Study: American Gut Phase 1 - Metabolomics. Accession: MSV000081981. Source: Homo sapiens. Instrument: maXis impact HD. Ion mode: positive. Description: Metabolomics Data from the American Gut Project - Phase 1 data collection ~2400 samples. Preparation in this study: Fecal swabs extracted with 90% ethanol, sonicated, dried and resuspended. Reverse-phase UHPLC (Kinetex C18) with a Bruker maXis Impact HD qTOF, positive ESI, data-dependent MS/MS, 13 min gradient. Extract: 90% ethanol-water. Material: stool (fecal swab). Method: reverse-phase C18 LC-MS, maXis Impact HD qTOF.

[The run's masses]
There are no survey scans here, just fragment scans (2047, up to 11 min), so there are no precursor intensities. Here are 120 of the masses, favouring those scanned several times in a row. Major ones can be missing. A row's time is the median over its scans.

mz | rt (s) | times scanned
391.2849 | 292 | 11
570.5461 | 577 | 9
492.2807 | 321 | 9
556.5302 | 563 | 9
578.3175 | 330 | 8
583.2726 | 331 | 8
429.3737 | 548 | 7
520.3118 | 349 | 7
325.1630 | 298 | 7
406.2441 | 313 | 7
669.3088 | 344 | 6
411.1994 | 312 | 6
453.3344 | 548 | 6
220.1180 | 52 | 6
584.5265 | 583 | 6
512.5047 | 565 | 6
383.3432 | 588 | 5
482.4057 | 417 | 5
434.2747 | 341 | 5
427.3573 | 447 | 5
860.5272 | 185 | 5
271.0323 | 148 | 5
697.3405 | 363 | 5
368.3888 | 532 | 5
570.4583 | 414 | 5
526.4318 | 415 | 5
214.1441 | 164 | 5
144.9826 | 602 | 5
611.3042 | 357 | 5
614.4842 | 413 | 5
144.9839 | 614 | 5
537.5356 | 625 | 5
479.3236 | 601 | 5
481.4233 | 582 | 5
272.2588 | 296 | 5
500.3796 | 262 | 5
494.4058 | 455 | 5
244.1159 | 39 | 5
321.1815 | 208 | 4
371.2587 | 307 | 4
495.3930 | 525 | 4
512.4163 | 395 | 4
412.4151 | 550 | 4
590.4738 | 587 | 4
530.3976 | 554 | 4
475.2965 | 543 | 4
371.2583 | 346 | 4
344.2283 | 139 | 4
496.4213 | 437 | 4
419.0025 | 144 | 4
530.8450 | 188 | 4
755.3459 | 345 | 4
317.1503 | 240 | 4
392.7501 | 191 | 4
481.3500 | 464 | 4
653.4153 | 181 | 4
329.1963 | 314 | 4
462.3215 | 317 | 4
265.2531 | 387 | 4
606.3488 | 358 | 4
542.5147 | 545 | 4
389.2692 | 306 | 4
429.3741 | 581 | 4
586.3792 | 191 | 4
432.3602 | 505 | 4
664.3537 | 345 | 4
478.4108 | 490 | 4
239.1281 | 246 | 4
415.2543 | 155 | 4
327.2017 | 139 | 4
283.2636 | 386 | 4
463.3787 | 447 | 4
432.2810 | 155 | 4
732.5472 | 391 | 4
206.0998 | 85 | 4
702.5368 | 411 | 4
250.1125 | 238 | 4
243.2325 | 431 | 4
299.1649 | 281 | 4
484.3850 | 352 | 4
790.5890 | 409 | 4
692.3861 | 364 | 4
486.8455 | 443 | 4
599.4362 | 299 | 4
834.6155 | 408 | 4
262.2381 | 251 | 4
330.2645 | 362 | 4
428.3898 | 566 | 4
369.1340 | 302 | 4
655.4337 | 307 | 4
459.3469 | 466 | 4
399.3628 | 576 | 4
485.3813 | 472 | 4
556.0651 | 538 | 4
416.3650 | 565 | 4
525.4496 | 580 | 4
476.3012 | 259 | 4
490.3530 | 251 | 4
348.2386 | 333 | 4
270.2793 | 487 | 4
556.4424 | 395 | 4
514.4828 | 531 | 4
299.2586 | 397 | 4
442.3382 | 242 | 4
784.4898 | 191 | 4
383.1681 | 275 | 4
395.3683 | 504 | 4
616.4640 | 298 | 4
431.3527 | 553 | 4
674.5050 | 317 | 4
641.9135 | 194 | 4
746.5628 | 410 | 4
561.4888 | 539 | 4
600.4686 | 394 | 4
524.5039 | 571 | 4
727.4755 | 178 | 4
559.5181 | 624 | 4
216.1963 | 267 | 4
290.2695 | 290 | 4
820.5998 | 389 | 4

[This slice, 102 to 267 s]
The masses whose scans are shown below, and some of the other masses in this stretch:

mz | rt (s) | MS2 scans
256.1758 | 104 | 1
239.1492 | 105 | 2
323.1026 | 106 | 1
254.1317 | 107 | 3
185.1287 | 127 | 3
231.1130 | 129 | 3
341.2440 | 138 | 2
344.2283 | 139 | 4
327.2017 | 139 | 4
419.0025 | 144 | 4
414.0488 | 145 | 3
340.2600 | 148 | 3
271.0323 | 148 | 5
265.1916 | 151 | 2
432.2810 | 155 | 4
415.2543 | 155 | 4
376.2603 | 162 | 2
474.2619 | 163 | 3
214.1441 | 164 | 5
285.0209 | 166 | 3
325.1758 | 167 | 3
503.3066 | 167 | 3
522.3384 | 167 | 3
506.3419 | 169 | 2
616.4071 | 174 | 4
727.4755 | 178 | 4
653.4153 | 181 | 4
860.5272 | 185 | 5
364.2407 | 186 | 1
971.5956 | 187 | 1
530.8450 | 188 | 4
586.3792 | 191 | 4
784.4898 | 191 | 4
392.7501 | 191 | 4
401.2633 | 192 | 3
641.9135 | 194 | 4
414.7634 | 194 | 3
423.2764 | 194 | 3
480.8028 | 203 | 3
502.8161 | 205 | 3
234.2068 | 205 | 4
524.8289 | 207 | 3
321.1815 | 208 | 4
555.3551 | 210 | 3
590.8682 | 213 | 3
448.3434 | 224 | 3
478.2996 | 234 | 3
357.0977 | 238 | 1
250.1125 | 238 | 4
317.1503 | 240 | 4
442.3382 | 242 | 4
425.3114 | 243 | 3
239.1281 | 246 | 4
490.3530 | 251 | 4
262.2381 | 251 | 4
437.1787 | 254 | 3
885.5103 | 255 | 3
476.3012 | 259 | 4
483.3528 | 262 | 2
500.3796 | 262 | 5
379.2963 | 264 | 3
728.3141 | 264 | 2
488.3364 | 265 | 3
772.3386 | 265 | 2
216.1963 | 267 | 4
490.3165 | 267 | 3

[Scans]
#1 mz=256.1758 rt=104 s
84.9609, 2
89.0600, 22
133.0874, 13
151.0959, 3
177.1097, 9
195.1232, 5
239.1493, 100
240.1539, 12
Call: Likely pentaethylene glycol, OCCOCCOCCOCCOCCO (C10H22O6, [M+NH4]+). Likely class: Organooxygen compounds.
Chance of each structure for C10H22O6 [M+NH4]+:
0.75 pentaethylene glycol, OCCOCCOCCOCCOCCO
0.25 something else
Assigned peaks:
89.0600 = C4H9O2+
195.1232 = C8H19O5+ loss of C2H7NO
239.1493 = C10H23O6+ loss of NH3

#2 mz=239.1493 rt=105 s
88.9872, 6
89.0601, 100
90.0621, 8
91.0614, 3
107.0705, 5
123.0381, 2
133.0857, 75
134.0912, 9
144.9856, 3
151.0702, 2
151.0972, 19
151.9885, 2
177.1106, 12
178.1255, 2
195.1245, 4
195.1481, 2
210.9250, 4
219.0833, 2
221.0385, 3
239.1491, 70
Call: Appears at about the same time as scan 1, and the two masses fit one molecule, C10H22O6, as [M+NH4]+ there and [M+H]+ here. Likely pentaethylene glycol, OCCOCCOCCOCCOCCO (C10H22O6, [M+H]+). This scan alone may not settle the call.
Chance of each structure for C10H22O6 [M+H]+:
0.86 pentaethylene glycol, OCCOCCOCCOCCOCCO
0.14 something else
Assigned peaks:
88.9872 = C2HO4+
89.0601 = C4H9O2+
107.0705 = C4H11O3+
239.1491 = C10H23O6+ precursor

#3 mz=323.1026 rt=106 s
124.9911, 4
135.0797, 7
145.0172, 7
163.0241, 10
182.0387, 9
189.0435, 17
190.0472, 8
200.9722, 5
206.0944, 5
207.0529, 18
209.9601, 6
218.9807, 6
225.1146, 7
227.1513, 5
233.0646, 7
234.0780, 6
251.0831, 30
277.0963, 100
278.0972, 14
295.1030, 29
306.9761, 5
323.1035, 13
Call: Tentative composition C18H15N2O4+. This scan alone may not settle the call.
Assigned peaks:
207.0529 = C10H9NO4+•
277.0963 = C17H13N2O2+ loss of CH2O2
323.1035 = C18H15N2O4+ precursor

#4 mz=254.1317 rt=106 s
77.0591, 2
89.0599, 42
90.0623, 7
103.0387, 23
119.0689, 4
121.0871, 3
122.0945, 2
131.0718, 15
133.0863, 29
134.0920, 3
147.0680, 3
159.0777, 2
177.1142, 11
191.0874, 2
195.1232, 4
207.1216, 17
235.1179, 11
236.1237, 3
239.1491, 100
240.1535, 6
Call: Not annotated.

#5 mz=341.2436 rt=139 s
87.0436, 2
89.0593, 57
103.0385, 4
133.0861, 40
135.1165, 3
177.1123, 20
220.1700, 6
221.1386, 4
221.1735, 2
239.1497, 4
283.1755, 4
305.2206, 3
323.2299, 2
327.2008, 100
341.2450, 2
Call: Low-mass fragments fit 89.0593 C4H9O2+. Commonly read as 89.0593 (polyethylene glycol unit), though other structures fit.

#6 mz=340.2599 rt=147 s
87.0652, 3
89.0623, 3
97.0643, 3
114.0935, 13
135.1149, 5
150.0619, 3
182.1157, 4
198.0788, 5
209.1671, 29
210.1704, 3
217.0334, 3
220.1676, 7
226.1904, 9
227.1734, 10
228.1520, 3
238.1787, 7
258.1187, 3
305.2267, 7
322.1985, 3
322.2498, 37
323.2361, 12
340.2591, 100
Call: Tentative composition C18H34N3O3+.

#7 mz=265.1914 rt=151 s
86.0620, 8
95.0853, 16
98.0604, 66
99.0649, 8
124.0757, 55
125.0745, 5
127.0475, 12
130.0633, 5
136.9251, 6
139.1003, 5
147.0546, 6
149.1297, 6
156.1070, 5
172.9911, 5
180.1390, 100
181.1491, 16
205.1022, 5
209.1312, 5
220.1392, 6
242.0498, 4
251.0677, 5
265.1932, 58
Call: Formula candidates: C15H25N2O2+, score 0.40. Low-mass fragments fit 124.0757 C7H10NO+, 98.0604 C5H8NO+, 95.0853 C7H11+.

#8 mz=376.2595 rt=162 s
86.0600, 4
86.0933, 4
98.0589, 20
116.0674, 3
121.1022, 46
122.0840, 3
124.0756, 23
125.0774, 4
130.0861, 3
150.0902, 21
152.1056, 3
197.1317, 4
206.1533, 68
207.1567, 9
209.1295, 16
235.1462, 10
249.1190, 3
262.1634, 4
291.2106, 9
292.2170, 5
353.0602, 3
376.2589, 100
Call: Low-mass fragments fit 124.0756 C7H10NO+, 86.0600 C4H8NO+.

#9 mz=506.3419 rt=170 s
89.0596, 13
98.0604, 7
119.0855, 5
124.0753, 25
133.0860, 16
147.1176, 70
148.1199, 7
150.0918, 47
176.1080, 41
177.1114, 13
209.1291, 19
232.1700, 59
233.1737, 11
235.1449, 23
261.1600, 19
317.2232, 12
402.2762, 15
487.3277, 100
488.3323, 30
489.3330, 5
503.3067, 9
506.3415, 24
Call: Low-mass fragments fit 150.0918 C9H12NO+, 98.0604 C5H8NO+, 89.0596 C4H9O2+.

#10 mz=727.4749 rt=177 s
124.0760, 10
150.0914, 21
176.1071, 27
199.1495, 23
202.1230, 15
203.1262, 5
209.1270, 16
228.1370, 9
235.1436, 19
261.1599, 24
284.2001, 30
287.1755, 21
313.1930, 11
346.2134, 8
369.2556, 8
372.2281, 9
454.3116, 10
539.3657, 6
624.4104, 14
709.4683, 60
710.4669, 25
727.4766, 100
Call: Low-mass fragments fit 150.0914 C9H12NO+, 124.0760 C7H10NO+.

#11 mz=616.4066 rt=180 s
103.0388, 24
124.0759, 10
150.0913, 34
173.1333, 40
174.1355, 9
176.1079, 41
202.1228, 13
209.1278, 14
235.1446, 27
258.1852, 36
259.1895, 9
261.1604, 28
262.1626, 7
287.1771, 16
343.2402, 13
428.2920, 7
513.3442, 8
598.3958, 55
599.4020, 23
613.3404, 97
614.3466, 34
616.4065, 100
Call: Neutral losses: H2O to 598.3958. Low-mass fragments fit 150.0913 C9H12NO+, 124.0759 C7H10NO+, 103.0388 C4H7O3+.

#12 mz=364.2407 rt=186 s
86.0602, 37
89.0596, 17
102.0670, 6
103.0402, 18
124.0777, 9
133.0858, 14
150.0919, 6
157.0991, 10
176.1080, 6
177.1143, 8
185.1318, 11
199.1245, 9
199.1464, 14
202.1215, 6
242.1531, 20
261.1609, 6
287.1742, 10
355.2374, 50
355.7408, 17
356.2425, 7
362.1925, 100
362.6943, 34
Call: Low-mass fragments fit 150.0919 C9H12NO+, 89.0596 C4H9O2+, 86.0602 C4H8NO+. Commonly read as 89.0596 (polyethylene glycol unit), though other structures fit.

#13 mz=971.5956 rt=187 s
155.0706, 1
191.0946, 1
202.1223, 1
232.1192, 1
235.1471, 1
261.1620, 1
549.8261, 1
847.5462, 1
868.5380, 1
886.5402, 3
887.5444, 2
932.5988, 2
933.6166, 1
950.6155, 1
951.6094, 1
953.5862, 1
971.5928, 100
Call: Neutral losses: H2O to 953.5862. Low-mass fragments fit 155.0706 C8H11O3+.

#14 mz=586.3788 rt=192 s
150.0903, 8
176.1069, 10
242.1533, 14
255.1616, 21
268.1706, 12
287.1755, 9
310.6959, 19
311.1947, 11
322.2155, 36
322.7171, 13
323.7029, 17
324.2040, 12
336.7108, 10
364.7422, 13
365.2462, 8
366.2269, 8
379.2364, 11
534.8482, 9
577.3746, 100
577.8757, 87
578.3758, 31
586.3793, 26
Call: Unassigned.

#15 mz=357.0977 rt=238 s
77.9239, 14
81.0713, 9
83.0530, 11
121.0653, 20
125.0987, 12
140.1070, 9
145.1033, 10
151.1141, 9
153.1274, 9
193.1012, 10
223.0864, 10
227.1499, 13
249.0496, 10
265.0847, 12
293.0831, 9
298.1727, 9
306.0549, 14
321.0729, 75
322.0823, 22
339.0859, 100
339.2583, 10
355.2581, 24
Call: Ion formula C19H17O7+; adduct and structure open.

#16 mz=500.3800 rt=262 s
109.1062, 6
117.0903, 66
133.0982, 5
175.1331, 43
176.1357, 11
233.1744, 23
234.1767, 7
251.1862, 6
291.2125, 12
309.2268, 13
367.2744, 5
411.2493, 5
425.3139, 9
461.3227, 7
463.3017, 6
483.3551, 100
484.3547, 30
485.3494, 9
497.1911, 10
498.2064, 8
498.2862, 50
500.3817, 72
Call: Tentative composition C24H54NO9+. This scan alone may not settle the call.

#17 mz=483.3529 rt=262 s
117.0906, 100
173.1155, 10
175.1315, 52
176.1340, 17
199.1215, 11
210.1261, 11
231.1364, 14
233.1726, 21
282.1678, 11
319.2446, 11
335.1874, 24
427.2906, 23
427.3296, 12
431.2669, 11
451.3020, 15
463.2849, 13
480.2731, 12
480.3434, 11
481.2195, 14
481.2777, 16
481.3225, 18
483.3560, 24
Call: Tentative composition C24H51O9+.

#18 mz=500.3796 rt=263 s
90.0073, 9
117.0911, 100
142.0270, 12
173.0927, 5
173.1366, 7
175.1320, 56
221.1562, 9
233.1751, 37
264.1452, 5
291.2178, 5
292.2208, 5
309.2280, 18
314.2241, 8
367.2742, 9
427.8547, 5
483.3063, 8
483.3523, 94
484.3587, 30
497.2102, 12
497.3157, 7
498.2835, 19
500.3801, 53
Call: [M+NH4]+ of C24H50O9; probably PPG (8), CC(O)COC(C)COC(C)COC(C)COC(C)COC(C)COC(C)COC(C)CO or a near isomer. Likely class: Organooxygen compounds.
Chance of each structure for C24H50O9 [M+NH4]+:
0.43 PPG (8), CC(O)COC(C)COC(C)COC(C)COC(C)COC(C)COC(C)COC(C)CO
0.08 CC(O)COC(C)COC(C)COC(C)COCC(C)OCC(C)OCC(C)OCC(C)O
0.04 OCCCOCCCOCCCOCCCOCCCOCCCOCCCOCCCO
0.45 something else
Assigned peaks:
117.0911 = C6H13O2+
175.1320 = C9H19O3+
233.1751 = C12H25O4+
264.1452 = C11H22NO6+
309.2280 = C15H33O6+
483.3523 = C24H51O9+ loss of NH3
500.3801 = C24H54NO9+ precursor

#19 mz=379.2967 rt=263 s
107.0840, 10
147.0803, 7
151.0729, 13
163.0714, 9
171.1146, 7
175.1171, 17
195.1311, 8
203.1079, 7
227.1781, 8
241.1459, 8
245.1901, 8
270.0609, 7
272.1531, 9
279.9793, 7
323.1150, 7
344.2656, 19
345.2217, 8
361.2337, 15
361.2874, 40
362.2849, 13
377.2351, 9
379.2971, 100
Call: Tentative composition C22H39N2O3+. This scan alone may not settle the call.

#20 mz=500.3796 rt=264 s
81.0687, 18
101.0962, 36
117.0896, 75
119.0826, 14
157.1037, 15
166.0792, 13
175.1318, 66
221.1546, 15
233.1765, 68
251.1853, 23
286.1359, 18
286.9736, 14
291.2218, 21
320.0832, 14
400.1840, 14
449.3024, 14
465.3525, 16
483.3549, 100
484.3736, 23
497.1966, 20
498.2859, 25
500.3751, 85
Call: Ion formula C24H54NO9+; adduct and structure open. This scan alone may not settle the call.

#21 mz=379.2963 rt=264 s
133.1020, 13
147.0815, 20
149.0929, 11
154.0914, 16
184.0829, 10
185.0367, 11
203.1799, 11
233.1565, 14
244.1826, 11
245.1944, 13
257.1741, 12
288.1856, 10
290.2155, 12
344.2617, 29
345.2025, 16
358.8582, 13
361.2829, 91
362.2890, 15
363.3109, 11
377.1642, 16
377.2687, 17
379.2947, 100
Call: Tentative composition C22H39N2O3+. This scan alone may not settle the call.

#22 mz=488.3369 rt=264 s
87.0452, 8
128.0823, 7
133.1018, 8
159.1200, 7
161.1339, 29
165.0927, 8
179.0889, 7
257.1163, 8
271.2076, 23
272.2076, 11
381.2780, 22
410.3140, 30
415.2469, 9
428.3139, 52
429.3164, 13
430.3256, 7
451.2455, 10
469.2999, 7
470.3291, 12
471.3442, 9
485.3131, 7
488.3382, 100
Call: Tentative composition C29H46NO5+.

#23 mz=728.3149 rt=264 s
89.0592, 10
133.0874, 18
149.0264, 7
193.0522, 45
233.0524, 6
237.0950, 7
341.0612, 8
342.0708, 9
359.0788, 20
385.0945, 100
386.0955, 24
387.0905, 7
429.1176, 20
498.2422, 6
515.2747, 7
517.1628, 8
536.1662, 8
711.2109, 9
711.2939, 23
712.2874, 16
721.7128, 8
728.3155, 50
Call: Low-mass fragments fit 89.0592 C4H9O2+.

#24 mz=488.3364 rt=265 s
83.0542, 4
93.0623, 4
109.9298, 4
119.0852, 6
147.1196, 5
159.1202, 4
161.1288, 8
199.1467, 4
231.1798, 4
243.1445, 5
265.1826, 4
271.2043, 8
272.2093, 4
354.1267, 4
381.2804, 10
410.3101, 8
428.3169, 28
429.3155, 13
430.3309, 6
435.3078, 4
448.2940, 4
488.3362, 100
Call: Tentative composition C29H46NO5+.

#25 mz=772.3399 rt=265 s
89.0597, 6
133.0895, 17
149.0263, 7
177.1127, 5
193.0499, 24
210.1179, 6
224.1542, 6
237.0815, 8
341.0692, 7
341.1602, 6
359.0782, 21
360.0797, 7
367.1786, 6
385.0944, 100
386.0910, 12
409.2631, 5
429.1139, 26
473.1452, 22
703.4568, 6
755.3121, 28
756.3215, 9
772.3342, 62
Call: Neutral losses: NH3 to 755.3121. Low-mass fragments fit 89.0597 C4H9O2+.

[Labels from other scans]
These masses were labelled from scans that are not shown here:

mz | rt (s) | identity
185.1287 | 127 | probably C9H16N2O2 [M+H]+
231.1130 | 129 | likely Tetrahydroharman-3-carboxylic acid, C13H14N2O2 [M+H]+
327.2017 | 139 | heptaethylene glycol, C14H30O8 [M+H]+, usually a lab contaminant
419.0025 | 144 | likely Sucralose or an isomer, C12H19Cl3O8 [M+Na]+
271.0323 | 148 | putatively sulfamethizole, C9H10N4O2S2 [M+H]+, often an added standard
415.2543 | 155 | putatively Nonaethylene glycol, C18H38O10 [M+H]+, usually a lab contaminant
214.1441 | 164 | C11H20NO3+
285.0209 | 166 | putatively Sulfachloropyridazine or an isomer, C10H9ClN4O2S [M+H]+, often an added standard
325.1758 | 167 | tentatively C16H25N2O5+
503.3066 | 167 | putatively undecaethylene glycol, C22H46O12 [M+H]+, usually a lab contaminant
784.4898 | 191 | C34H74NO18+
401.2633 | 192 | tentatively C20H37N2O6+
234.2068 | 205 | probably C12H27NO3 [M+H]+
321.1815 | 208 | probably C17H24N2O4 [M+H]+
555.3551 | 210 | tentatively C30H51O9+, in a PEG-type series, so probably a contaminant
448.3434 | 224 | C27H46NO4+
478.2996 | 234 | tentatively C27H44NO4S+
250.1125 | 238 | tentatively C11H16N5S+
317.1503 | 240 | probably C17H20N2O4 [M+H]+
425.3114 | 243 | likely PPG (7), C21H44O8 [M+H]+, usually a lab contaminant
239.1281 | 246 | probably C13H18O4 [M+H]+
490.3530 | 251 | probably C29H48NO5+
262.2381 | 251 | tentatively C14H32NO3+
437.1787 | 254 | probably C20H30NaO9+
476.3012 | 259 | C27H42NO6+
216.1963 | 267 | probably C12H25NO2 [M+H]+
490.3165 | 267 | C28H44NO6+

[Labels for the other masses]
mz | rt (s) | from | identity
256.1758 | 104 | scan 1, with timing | probably [M+NH4]+ of the molecule that gives 239.1492 (likely pentaethylene glycol), usually a lab contaminant
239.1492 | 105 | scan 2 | likely pentaethylene glycol, C10H22O6 [M+H]+, usually a lab contaminant
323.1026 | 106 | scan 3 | tentatively C18H15N2O4+
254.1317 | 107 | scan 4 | unknown
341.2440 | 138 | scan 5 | unknown
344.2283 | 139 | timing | probably [M+NH4]+ of the molecule that gives 327.2017 (heptaethylene glycol), usually a lab contaminant
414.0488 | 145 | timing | probably [M+NH4]+ of the molecule that gives 419.0025 (likely Sucralose or an isomer)
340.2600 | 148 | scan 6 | tentatively C18H34N3O3+
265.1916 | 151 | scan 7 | unknown
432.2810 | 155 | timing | probably [M+NH4]+ of the molecule that gives 415.2543 (putatively Nonaethylene glycol), usually a lab contaminant
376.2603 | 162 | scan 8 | unknown
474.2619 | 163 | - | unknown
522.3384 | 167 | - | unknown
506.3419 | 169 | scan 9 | unknown
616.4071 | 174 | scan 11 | unknown
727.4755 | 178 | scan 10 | unknown
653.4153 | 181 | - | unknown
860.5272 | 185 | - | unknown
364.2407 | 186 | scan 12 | unknown
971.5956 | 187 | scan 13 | unknown
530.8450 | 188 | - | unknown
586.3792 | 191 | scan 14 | unknown
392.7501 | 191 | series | probably a PEG-type polymer or detergent, one of a series with steps of C2H4O
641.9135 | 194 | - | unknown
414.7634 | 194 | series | probably a PEG-type polymer or detergent, one of a series with steps of C2H4O
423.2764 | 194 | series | probably a PEG-type polymer or detergent, one of a series with steps of C2H4O
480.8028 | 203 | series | probably a PEG-type polymer or detergent, one of a series with steps of C2H4O
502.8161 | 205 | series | probably a PEG-type polymer or detergent, one of a series with steps of C2H4O
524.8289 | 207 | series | probably a PEG-type polymer or detergent, one of a series with steps of C2H4O
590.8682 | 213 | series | probably a PEG-type polymer or detergent, one of a series with steps of C2H4O
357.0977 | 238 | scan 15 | probably C19H17O7+
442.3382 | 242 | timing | probably [M+NH4]+ of the molecule that gives 425.3114 (likely PPG (7)), usually a lab contaminant
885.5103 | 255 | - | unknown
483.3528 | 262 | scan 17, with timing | probably [M+H]+ of the molecule that gives 500.3796 (likely PPG (8) or an isomer), usually a lab contaminant
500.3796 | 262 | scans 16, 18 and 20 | likely PPG (8) or an isomer, C24H50O9 [M+NH4]+, usually a lab contaminant
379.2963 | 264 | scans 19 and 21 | tentatively C22H39N2O3+
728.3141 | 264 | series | probably a PEG-type polymer or detergent, one of a series with steps of C2H4O
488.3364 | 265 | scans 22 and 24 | tentatively C29H46NO5+
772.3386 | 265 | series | probably a PEG-type polymer or detergent, one of a series with steps of C2H4O

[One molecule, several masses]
- At 105 s, 2 masses probably come from one molecule, likely pentaethylene glycol (C10H22O6), usually a lab contaminant: 239.1492 [M+H]+ and 256.1758 [M+NH4]+.
- At 139 s, 2 masses probably come from one molecule, heptaethylene glycol (C14H30O8), usually a lab contaminant: 327.2017 [M+H]+ and 344.2283 [M+NH4]+.
- At 144 s, 2 masses probably come from one molecule, likely Sucralose or an isomer (C12H19Cl3O8): 419.0025 [M+Na]+ and 414.0488 [M+NH4]+.
- At 155 s, 2 masses probably come from one molecule, putatively Nonaethylene glycol (C18H38O10), usually a lab contaminant: 415.2543 [M+H]+ and 432.2810 [M+NH4]+.
- At 243 s, 2 masses probably come from one molecule, likely PPG (7) (C21H44O8), usually a lab contaminant: 425.3114 [M+H]+ and 442.3382 [M+NH4]+.
- At 262 s, 2 masses probably come from one molecule, likely PPG (8) or an isomer (C24H50O9), usually a lab contaminant: 500.3796 [M+NH4]+ and 483.3528 [M+H]+.